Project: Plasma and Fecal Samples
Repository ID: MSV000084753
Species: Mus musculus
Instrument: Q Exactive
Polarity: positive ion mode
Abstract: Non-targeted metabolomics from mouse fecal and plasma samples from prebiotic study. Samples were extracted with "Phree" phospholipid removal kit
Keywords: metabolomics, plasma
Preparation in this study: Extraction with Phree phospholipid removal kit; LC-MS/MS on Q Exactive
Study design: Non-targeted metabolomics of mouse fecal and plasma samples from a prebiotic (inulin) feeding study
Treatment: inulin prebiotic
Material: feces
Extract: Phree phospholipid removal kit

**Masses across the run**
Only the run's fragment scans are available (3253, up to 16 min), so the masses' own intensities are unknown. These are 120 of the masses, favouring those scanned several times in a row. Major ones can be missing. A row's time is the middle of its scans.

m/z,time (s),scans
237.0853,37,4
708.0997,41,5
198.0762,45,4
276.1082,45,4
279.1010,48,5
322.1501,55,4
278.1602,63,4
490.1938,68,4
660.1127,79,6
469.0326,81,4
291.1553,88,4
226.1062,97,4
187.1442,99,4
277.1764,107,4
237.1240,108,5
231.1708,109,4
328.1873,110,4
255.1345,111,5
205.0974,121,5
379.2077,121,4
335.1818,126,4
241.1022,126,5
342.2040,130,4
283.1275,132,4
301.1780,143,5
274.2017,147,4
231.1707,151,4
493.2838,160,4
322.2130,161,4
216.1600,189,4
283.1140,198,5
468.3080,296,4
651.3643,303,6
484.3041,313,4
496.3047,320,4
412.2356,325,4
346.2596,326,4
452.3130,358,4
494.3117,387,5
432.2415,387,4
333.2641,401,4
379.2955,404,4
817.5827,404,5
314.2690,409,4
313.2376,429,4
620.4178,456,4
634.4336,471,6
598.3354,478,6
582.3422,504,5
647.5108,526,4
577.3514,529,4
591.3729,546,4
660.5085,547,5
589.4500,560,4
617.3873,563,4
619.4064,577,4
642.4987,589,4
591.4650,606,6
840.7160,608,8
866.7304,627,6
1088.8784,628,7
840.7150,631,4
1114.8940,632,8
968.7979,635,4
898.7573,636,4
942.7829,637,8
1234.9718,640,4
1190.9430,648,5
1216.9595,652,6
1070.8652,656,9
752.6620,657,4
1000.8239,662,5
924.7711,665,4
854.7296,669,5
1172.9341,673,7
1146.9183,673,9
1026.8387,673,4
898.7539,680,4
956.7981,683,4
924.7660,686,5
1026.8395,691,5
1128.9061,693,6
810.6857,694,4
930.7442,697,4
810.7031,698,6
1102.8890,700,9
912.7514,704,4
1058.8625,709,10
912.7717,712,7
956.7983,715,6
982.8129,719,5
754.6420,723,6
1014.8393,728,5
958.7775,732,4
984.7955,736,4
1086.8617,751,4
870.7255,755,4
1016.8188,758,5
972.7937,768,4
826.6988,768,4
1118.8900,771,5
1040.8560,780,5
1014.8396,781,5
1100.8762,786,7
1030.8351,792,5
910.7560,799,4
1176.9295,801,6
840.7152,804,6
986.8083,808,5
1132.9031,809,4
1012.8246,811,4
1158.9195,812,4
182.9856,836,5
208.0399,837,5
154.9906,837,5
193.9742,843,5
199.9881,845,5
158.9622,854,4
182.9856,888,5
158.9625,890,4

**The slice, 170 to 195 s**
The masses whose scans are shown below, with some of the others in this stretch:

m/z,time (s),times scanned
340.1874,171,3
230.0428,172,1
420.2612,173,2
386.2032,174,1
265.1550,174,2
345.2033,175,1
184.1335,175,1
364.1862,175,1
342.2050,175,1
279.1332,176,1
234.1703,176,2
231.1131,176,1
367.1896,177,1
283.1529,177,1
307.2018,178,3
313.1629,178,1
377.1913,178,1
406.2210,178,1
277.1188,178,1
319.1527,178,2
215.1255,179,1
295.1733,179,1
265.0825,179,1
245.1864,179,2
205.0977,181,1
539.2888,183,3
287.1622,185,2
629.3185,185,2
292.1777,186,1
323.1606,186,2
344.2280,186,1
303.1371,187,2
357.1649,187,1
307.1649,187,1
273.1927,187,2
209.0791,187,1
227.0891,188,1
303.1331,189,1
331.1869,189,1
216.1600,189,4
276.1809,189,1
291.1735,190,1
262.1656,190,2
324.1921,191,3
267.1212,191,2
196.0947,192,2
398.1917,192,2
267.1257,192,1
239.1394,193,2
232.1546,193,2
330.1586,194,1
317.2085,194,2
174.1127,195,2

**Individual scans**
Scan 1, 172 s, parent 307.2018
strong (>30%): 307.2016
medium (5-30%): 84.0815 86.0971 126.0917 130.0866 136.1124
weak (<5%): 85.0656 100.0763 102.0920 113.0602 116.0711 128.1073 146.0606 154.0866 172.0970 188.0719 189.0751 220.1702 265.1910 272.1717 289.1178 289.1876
Likely formula C17H26N2O3 ([M+H]+, ion C17H27N2O3+).
Structure candidates for C17H26N2O3 [M+H]+, most likely first:
  CC(=O)NC(CCCCNCCCc1ccccc1)C(=O)O (in silico), p=0.19
  other, p=0.81
Peaks:
  m/z 84.0815 C5H10N+
  m/z 85.0656 C5H9O+
  m/z 86.0971 C5H12N+
  m/z 100.0763 C5H10NO+
  m/z 102.0920 C5H12NO+
  m/z 113.0602 C6H9O2+ (C11H18N2O lost)
  m/z 116.0711 C5H10NO2+ (C12H17NO lost)
  m/z 126.0917 C7H12NO+ (C10H15NO2 lost)
  m/z 128.1073 C7H14NO+ (C10H13NO2 lost)
  m/z 130.0866 C6H12NO2+ (C11H15NO lost)
  m/z 136.1124 C9H14N+ (C8H13NO3 lost)
  m/z 146.0606 C9H8NO+ (C8H19NO2 lost)
  m/z 154.0866 C8H12NO2+ (C9H15NO lost)
  m/z 172.0970 C8H14NO3+ (C9H13N lost)
  m/z 220.1702 C14H22NO+ (C3H5NO2 lost)
  m/z 265.1910 C15H25N2O2+ (C2H2O lost)
  m/z 307.2016 C17H27N2O3+ (precursor)

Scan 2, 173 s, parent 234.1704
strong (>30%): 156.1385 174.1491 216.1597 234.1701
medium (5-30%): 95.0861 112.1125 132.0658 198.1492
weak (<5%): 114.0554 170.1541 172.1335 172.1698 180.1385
Likely formula C11H23NO4 ([M+H]+, ion C11H24NO4+).
Structure candidates for C11H23NO4 [M+H]+, most likely first:
  CCCCCC(O)C(CC(=O)O)NCCO (in silico), p=0.10
  other, p=0.90
Peaks:
  m/z 95.0861 C7H11+
  m/z 112.1125 C7H14N+ (C4H10O4 lost)
  m/z 132.0658 C5H10NO3+ (C6H14O lost)
  m/z 156.1385 C9H18NO+ (C2H6O3 lost)
  m/z 172.1698 C10H22NO+ (CH2O3 lost)
  m/z 174.1491 C9H20NO2+ (C2H4O2 lost)
  m/z 198.1492 C11H20NO2+ (2 H2O lost)
  m/z 216.1597 C11H22NO3+ (H2O lost)
  m/z 234.1701 C11H24NO4+ (precursor)

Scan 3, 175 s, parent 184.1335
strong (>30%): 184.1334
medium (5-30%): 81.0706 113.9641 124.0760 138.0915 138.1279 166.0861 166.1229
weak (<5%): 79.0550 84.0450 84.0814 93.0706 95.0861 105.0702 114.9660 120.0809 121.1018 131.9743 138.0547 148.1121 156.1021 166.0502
Ion formula C10H18NO2+; adduct and structure open.
Peaks:
  m/z 79.0550 C6H7+ (C4H11NO2 lost)
  m/z 81.0706 C6H9+ (C4H9NO2 lost)
  m/z 84.0450 C4H6NO+ (C6H12O lost)
  m/z 84.0814 C5H10N+ (C5H8O2 lost)
  m/z 93.0706 C7H9+ (C3H9NO2 lost)
  m/z 95.0861 C7H11+ (C3H7NO2 lost)
  m/z 105.0702 C8H9+
  m/z 120.0809 C8H10N+
  m/z 124.0760 C7H10NO+ (C3H8O lost)
  m/z 138.0915 C8H12NO+ (C2H6O lost)
  m/z 138.1279 C9H16N+ (CH2O2 lost)
  m/z 148.1121 C10H14N+ (2 H2O lost)
  m/z 156.1021 C8H14NO2+ (C2H4 lost)
  m/z 166.1229 C10H16NO+ (H2O lost)
  m/z 184.1334 C10H18NO2+ (precursor)

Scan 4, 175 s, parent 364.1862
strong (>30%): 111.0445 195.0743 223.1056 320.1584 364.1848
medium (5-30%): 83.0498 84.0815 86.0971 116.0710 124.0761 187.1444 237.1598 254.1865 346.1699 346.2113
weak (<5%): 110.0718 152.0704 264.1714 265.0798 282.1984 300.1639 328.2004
Tentative composition C16H27N3NaO5+. Another ion of the same compound would help confirm this.
Peaks:
  m/z 83.0498 C5H7O+
  m/z 84.0815 C5H10N+
  m/z 86.0971 C5H12N+
  m/z 110.0718 C5H8N3+
  m/z 111.0445 C6H7O2+
  m/z 116.0710 C5H10NO2+
  m/z 124.0761 C7H10NO+
  m/z 152.0704 C8H10NO2+
  m/z 187.1444 C9H19N2O2+ (C7H8NNaO3 lost)
  m/z 195.0743 C7H12N2NaO3+ (C9H15NO2 lost)
  m/z 223.1056 C9H16N2NaO3+ (C7H11NO2 lost)
  m/z 237.1598 C13H21N2O2+ (C3H6NNaO3 lost)
  m/z 254.1865 C13H24N3O2+ (C3H3NaO3 lost)
  m/z 265.0798 C10H14N2NaO5+ (C6H13N lost)
  m/z 320.1584 C14H23N3NaO4+ (C2H4O lost)
  m/z 364.1848 C16H27N3NaO5+ (precursor)

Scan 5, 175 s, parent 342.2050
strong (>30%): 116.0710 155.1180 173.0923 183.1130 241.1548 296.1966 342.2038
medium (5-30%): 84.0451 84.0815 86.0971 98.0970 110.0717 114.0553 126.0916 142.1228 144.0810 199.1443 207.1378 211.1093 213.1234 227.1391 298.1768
Tentative composition C16H28N3O5+.
Peaks:
  m/z 84.0451 C4H6NO+
  m/z 84.0815 C5H10N+
  m/z 86.0971 C5H12N+
  m/z 98.0970 C6H12N+
  m/z 110.0717 C5H8N3+
  m/z 114.0553 C5H8NO2+
  m/z 116.0710 C5H10NO2+
  m/z 126.0916 C7H12NO+
  m/z 142.1228 C8H16NO+
  m/z 144.0810 C10H10N+
  m/z 155.1180 C8H15N2O+ (C8H13NO4 lost)
  m/z 173.0923 C7H13N2O3+ (C9H15NO2 lost)
  m/z 183.1130 C9H15N2O2+ (C7H13NO3 lost)
  m/z 199.1443 C10H19N2O2+ (C6H9NO3 lost)
  m/z 207.1378 C13H19O2+ (C3H9N3O3 lost)
  m/z 213.1234 C10H17N2O3+ (C6H11NO2 lost)
  m/z 227.1391 C11H19N2O3+ (C5H9NO2 lost)
  m/z 241.1548 C12H21N2O3+ (C4H7NO2 lost)
  m/z 296.1966 C15H26N3O3+ (CH2O2 lost)
  m/z 298.1768 C14H24N3O4+ (C2H4O lost)
  m/z 342.2038 C16H28N3O5+ (precursor)

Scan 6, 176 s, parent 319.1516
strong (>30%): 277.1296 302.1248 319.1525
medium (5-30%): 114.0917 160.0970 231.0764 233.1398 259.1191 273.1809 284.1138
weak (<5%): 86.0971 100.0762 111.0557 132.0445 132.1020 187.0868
Tentative composition C14H19N6O3+. This scan alone may not settle the call.
Peaks:
  m/z 114.0917 C6H12NO+
  m/z 160.0970 C7H14NO3+ (C7H5N5 lost)
  m/z 231.0764 C12H11N2O3+ (C2H8N4 lost)
  m/z 233.1398 C12H17N4O+ (C2H2N2O2 lost)
  m/z 259.1191 C13H15N4O2+ (CH4N2O lost)
  m/z 277.1296 C13H17N4O3+ (CH2N2 lost)
  m/z 284.1138 C14H14N5O2+ (H2O + NH3 lost)
  m/z 302.1248 C14H16N5O3+ (NH3 lost)
  m/z 319.1525 C14H19N6O3+ (precursor)

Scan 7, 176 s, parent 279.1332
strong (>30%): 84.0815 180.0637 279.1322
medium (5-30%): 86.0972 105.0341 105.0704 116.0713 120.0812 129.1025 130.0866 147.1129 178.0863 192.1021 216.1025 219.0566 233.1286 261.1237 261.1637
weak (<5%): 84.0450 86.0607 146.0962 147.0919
Neutral losses: H2O to 261.1237, CH2O2 to 233.1286, C5H8O4 to 147.0919. Small ions: 147.1129 C6H15N2O2+, 147.0919 C9H11N2+, 146.0962 C10H12N+, 130.0866 C6H12NO2+, 129.1025 C6H13N2O+, 120.0812 C8H10N+, 116.0713 C5H10NO2+, 105.0704 C8H9+, 86.0972 C5H12N+, 86.0607 C4H8NO+, 84.0815 C5H10N+, 84.0450 C4H6NO+.

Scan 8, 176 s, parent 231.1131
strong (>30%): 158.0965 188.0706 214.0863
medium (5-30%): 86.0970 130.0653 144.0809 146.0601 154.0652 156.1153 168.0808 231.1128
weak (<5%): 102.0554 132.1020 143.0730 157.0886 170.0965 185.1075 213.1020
[M+H]+, C13H14N2O2, CC1NC(C(=O)O)Cc2c1[nH]c1ccccc21, Tetrahydroharman-3-carboxylic acid [level 2] Stereochemistry is not determined.
Peaks:
  m/z 102.0554 C4H8NO2+ (C9H7N lost)
  m/z 130.0653 C9H8N+ indolylmethyl (quinolinium)
  m/z 144.0809 C10H10N+ (C3H5NO2 lost)
  m/z 146.0601 C9H8NO+ (C4H7NO lost)
  m/z 154.0652 C11H8N+ (C2H7NO2 lost)
  m/z 158.0965 C11H12N+ (C2H3NO2 lost)
  m/z 168.0808 C12H10N+ (CH5NO2 lost)
  m/z 170.0965 C12H12N+ (CH3NO2 lost)
  m/z 185.1075 C12H13N2+ (CH2O2 lost)
  m/z 188.0706 C11H10NO2+ (C2H5N lost)
  m/z 214.0863 C13H12NO2+ (NH3 lost)
  m/z 231.1128 C13H15N2O2+ (precursor)

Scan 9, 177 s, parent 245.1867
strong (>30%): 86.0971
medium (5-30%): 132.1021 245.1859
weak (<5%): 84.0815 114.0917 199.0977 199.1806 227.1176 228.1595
Likely H-Ile-Leu-OH, CCC(C)C(N)C(=O)NC(CC(C)C)C(=O)O or a close isomer (C12H24N2O3, [M+H]+). Class: Carboxylic acids and derivatives.
Peaks:
  m/z 86.0971 C5H12N+ (C7H13NO3 lost)
  m/z 114.0917 C6H12NO+ (C6H13NO2 lost)
  m/z 132.1021 C6H14NO2+ (C6H11NO lost)
  m/z 199.1806 C11H23N2O+ (CH2O2 lost)
  m/z 245.1859 C12H25N2O3+ (precursor)

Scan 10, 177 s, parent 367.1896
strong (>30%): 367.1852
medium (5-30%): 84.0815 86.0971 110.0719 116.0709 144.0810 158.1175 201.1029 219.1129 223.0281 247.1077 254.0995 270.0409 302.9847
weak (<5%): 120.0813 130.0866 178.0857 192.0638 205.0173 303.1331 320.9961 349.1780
Small ions: 144.0810 C10H10N+, 130.0866 C6H12NO2+, 120.0813 C8H10N+, 116.0709 C5H10NO2+, 86.0971 C5H12N+, 84.0815 C5H10N+.

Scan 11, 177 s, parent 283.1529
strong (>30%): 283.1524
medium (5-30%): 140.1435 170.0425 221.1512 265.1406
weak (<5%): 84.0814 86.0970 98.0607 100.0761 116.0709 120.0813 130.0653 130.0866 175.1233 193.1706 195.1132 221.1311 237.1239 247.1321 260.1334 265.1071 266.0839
Small ions: 140.1435 C9H18N+, 130.0653 C9H8N+, 120.0813 C8H10N+, 116.0709 C5H10NO2+, 86.0970 C5H12N+, 84.0814 C5H10N+.

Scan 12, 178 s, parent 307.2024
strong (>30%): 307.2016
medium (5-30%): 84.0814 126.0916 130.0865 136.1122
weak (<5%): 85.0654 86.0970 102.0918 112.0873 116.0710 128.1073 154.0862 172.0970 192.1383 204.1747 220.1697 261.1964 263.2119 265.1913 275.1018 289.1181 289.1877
Likely formula C17H26N2O3 ([M+H]+, ion C17H27N2O3+).
Structure candidates for C17H26N2O3 [M+H]+, most likely first:
  CC(=O)NC(CCCCNCCCc1ccccc1)C(=O)O (in silico), p=0.19
  other, p=0.81
Peaks:
  m/z 84.0814 C5H10N+
  m/z 85.0654 C5H9O+
  m/z 86.0970 C5H12N+
  m/z 102.0918 C5H12NO+
  m/z 116.0710 C5H10NO2+ (C12H17NO lost)
  m/z 126.0916 C7H12NO+ (C10H15NO2 lost)
  m/z 128.1073 C7H14NO+ (C10H13NO2 lost)
  m/z 130.0865 C6H12NO2+ (C11H15NO lost)
  m/z 136.1122 C9H14N+ (C8H13NO3 lost)
  m/z 154.0862 C8H12NO2+ (C9H15NO lost)
  m/z 172.0970 C8H14NO3+ (C9H13N lost)
  m/z 192.1383 C12H18NO+ (C5H9NO2 lost)
  m/z 204.1747 C14H22N+ (C3H5NO3 lost)
  m/z 220.1697 C14H22NO+ (C3H5NO2 lost)
  m/z 263.2119 C16H27N2O+ (CO2 lost)
  m/z 265.1913 C15H25N2O2+ (C2H2O lost)
  m/z 307.2016 C17H27N2O3+ (precursor)

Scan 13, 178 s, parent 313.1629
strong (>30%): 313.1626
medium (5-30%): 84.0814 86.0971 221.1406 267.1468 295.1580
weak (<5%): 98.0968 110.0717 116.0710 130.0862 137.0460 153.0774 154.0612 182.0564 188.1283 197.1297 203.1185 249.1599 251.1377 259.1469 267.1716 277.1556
Small ions: 154.0612 C6H8N3O2+, 153.0774 C6H9N4O+, 137.0460 C5H5N4O+, 116.0710 C5H10NO2+, 98.0968 C6H12N+, 86.0971 C5H12N+, 84.0814 C5H10N+.

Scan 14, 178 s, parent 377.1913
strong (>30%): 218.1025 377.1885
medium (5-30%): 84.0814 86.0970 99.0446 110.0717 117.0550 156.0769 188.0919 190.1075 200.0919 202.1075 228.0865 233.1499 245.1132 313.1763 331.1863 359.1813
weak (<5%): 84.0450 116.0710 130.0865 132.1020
Likely formula C16H28N2O8 ([M+H]+, ion C16H29N2O8+).
Peaks:
  m/z 84.0814 C5H10N+
  m/z 86.0970 C5H12N+
  m/z 99.0446 C5H7O2+
  m/z 116.0710 C5H10NO2+
  m/z 117.0550 C5H9O3+
  m/z 130.0865 C6H12NO2+
  m/z 188.0919 C8H14NO4+ (C8H15NO4 lost)
  m/z 190.1075 C8H16NO4+ (C8H13NO4 lost)
  m/z 200.0919 C9H14NO4+ (C7H15NO4 lost)
  m/z 202.1075 C9H16NO4+ (C7H13NO4 lost)
  m/z 218.1025 C9H16NO5+ (C7H13NO3 lost)
  m/z 228.0865 C10H14NO5+ (C6H15NO3 lost)
  m/z 233.1499 C10H21N2O4+ (C6H8O4 lost)
  m/z 245.1132 C10H17N2O5+ (C6H12O3 lost)
  m/z 313.1763 C15H25N2O5+ (CH2O2 + H2O lost)
  m/z 331.1863 C15H27N2O6+ (CH2O2 lost)
  m/z 359.1813 C16H27N2O7+ (H2O lost)
  m/z 377.1885 C16H29N2O8+ (precursor)

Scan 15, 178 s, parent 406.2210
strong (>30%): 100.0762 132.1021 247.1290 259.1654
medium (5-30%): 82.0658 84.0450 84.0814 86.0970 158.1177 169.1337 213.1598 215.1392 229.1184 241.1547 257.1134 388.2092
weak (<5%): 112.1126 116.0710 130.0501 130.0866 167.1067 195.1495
Likely formula C17H31N3O8 ([M+H]+, ion C17H32N3O8+).
Peaks:
  m/z 82.0658 C5H8N+
  m/z 84.0450 C4H6NO+
  m/z 84.0814 C5H10N+
  m/z 86.0970 C5H12N+
  m/z 100.0762 C5H10NO+
  m/z 132.1021 C6H14NO2+
  m/z 158.1177 C8H16NO2+
  m/z 167.1067 C10H15O2+
  m/z 169.1337 C9H17N2O+
  m/z 213.1598 C11H21N2O2+ (C6H11NO6 lost)
  m/z 215.1392 C10H19N2O3+ (C7H13NO5 lost)
  m/z 229.1184 C10H17N2O4+ (C7H15NO4 lost)
  m/z 241.1547 C12H21N2O3+ (C5H11NO5 lost)
  m/z 247.1290 C10H19N2O5+ (C7H13NO3 lost)
  m/z 257.1134 C11H17N2O5+ (C6H15NO3 lost)
  m/z 259.1654 C12H23N2O4+ (C5H9NO4 lost)
  m/z 388.2092 C17H30N3O7+ (H2O lost)

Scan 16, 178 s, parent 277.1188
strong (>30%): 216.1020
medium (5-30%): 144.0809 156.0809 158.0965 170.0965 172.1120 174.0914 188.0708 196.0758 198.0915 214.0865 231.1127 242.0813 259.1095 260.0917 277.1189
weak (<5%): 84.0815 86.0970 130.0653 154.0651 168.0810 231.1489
Ion formula C14H17N2O4+; adduct and structure open.
Structure candidates for C14H16N2O4 [M+H]+, most likely first:
  O=C(O)CC(NCCc1c[nH]c2ccccc12)C(=O)O, p=0.10
  other, p=0.90
Peaks:
  m/z 84.0815 C5H10N+ (C9H7NO4 lost)
  m/z 144.0809 C10H10N+ (C4H7NO4 lost)
  m/z 156.0809 C11H10N+ (C3H7NO4 lost)
  m/z 158.0965 C11H12N+ (C3H5NO4 lost)
  m/z 168.0810 C12H10N+ (C2H7NO4 lost)
  m/z 170.0965 C12H12N+ (C2H5NO4 lost)
  m/z 172.1120 C12H14N+ (C2H3NO4 lost)
  m/z 174.0914 C11H12NO+ (C3H5NO3 lost)
  m/z 188.0708 C11H10NO2+ (C3H7NO2 lost)
  m/z 196.0758 C13H10NO+
  m/z 198.0915 C13H12NO+ (CH5NO3 lost)
  m/z 214.0865 C13H12NO2+ (CH5NO2 lost)
  m/z 216.1020 C13H14NO2+ (CH3NO2 lost)
  m/z 231.1127 C13H15N2O2+ (CH2O2 lost)
  m/z 242.0813 C14H12NO3+ (H2O + NH3 lost)
  m/z 259.1095 C14H15N2O3+ (H2O lost)
  m/z 260.0917 C14H14NO4+ (NH3 lost)
  m/z 277.1189 C14H17N2O4+ (precursor)

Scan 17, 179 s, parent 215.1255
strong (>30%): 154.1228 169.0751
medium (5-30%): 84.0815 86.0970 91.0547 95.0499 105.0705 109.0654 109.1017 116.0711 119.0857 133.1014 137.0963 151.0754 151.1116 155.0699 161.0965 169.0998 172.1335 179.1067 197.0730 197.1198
Small ions: 86.0970 C5H12N+, 84.0815 C5H10N+.

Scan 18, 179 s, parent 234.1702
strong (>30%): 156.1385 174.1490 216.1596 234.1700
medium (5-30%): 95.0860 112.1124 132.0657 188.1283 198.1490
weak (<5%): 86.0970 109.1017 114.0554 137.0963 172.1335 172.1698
Likely formula C11H23NO4 ([M+H]+, ion C11H24NO4+).
Structure candidates for C11H23NO4 [M+H]+, most likely first:
  CCCCCC(O)C(CC(=O)O)NCCO (in silico), p=0.10
  other, p=0.90
Peaks:
  m/z 95.0860 C7H11+
  m/z 112.1124 C7H14N+ (C4H10O4 lost)
  m/z 132.0657 C5H10NO3+ (C6H14O lost)
  m/z 156.1385 C9H18NO+ (C2H6O3 lost)
  m/z 174.1490 C9H20NO2+ (C2H4O2 lost)
  m/z 188.1283 C9H18NO3+ (C2H6O lost)
  m/z 198.1490 C11H20NO2+ (2 H2O lost)
  m/z 216.1596 C11H22NO3+ (H2O lost)
  m/z 234.1700 C11H24NO4+ (precursor)

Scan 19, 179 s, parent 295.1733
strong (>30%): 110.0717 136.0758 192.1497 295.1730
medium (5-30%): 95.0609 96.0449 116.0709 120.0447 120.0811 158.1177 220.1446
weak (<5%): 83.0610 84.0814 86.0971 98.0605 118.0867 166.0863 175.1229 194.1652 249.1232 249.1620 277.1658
Small ions: 116.0709 C5H10NO2+, 96.0449 C5H6NO+, 95.0609 C5H7N2+.

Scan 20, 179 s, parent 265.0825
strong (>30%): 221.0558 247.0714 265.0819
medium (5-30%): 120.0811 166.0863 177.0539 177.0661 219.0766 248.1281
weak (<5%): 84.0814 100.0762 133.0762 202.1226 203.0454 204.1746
Tentative composition C12H13N2O5+.
Peaks:
  m/z 120.0811 C8H10N+ (C4H3NO5 lost)
  m/z 166.0863 C9H12NO2+ (C3HNO3 lost)
  m/z 177.0661 C9H9N2O2+ (C3H4O3 lost)
  m/z 219.0766 C11H11N2O3+ (CH2O2 lost)
  m/z 221.0558 C10H9N2O4+ (C2H4O lost)
  m/z 247.0714 C12H11N2O4+ (H2O lost)
  m/z 265.0819 C12H13N2O5+ (precursor)

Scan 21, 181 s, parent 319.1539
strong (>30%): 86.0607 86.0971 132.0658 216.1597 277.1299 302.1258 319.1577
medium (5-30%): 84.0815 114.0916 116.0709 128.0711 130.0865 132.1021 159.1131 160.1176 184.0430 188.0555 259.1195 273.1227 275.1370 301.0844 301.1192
Small ions: 159.1131 C7H15N2O2+, 132.1021 C6H14NO2+, 132.0658 C5H10NO3+, 130.0865 C6H12NO2+, 128.0711 C6H10NO2+, 116.0709 C5H10NO2+, 114.0916 C6H12NO+, 86.0971 C5H12N+, 86.0607 C4H8NO+, 84.0815 C5H10N+.

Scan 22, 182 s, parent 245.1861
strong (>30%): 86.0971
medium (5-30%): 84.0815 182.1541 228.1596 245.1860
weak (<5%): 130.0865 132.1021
Tentatively Leucylleucine, CC(C)CC(N)C(=O)NC(CC(C)C)C(=O)O or a related isomer (C12H24N2O3, [M+H]+).
Structure candidates for C12H24N2O3 [M+H]+, most likely first:
  Leucylleucine, CC(C)CC(N)C(=O)NC(CC(C)C)C(=O)O, p=0.12
  Isoleucylisoleucine, CCC(C)C(N)C(=O)NC(C(=O)O)C(C)CC, p=0.06
  H-Leu-Ile-OH, CCC(C)C(NC(=O)C(N)CC(C)C)C(=O)O, p=0.06
  H-Ile-Leu-OH, CCC(C)C(N)C(=O)NC(CC(C)C)C(=O)O, p=0.03
  other, p=0.73
Peaks:
  m/z 84.0815 C5H10N+ (C7H15NO3 lost)
  m/z 86.0971 C5H12N+ (C7H13NO3 lost)
  m/z 182.1541 C11H20NO+ (CH5NO2 lost)
  m/z 228.1596 C12H22NO3+ (NH3 lost)
  m/z 245.1860 C12H25N2O3+ (precursor)

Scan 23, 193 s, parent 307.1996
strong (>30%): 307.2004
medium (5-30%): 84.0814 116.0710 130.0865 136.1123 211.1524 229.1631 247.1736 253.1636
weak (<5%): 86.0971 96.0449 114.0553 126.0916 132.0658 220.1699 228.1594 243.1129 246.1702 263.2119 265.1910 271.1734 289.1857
Small ions: 136.1123 C9H14N+, 132.0658 C5H10NO3+, 130.0865 C6H12NO2+, 126.0916 C7H12NO+, 116.0710 C5H10NO2+, 114.0553 C5H8NO2+, 96.0449 C5H6NO+, 86.0971 C5H12N+, 84.0814 C5H10N+.

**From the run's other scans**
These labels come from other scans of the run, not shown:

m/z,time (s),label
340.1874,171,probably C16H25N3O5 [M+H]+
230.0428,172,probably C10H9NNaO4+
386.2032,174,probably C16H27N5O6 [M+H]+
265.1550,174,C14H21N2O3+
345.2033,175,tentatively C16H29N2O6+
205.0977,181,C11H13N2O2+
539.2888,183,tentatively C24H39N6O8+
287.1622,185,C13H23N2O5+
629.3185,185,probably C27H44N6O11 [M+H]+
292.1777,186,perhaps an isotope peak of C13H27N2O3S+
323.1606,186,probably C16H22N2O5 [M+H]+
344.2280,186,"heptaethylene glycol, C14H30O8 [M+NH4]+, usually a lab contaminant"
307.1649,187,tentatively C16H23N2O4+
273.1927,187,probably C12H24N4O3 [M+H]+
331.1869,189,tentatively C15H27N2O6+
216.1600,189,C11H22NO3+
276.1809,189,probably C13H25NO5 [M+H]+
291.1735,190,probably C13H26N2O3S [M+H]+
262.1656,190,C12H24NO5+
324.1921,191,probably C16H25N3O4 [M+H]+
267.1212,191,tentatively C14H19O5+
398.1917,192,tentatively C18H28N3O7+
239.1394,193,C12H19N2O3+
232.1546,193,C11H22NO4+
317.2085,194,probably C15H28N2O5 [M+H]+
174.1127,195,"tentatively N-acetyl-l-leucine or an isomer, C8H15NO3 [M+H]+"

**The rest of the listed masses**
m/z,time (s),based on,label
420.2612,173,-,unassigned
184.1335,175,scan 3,C10H18NO2+
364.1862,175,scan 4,tentatively C16H27N3NaO5+
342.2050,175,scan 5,tentatively C16H28N3O5+
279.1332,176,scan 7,unassigned
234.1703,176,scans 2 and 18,probably C11H23NO4 [M+H]+
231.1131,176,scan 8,"putatively Tetrahydroharman-3-carboxylic acid, C13H14N2O2 [M+H]+"
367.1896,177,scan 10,unassigned
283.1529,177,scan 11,unassigned
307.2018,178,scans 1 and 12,probably C17H26N2O3 [M+H]+
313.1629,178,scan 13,unassigned
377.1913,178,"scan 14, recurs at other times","probably C16H28N2O8 [M+H]+ (perhaps background, or a peak's tail)"
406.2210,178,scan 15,probably C17H31N3O8 [M+H]+
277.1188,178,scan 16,C14H17N2O4+
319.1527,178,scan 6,tentatively C14H19N6O3+
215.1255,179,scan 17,unassigned
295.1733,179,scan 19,unassigned
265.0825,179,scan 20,tentatively C12H13N2O5+
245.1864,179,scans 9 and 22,"likely H-Ile-Leu-OH or an isomer, C12H24N2O3 [M+H]+"
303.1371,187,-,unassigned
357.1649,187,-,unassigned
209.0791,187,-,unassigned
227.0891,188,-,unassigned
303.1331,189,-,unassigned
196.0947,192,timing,probably [M+Na]+ of the molecule that gives 174.1127 (tentatively N-acetyl-l-leucine or an isomer)
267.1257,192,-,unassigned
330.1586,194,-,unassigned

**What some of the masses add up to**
- At 195 s, 2 masses probably come from one molecule, tentatively N-acetyl-l-leucine or an isomer (C8H15NO3): 174.1127 [M+H]+ and 196.0947 [M+Na]+.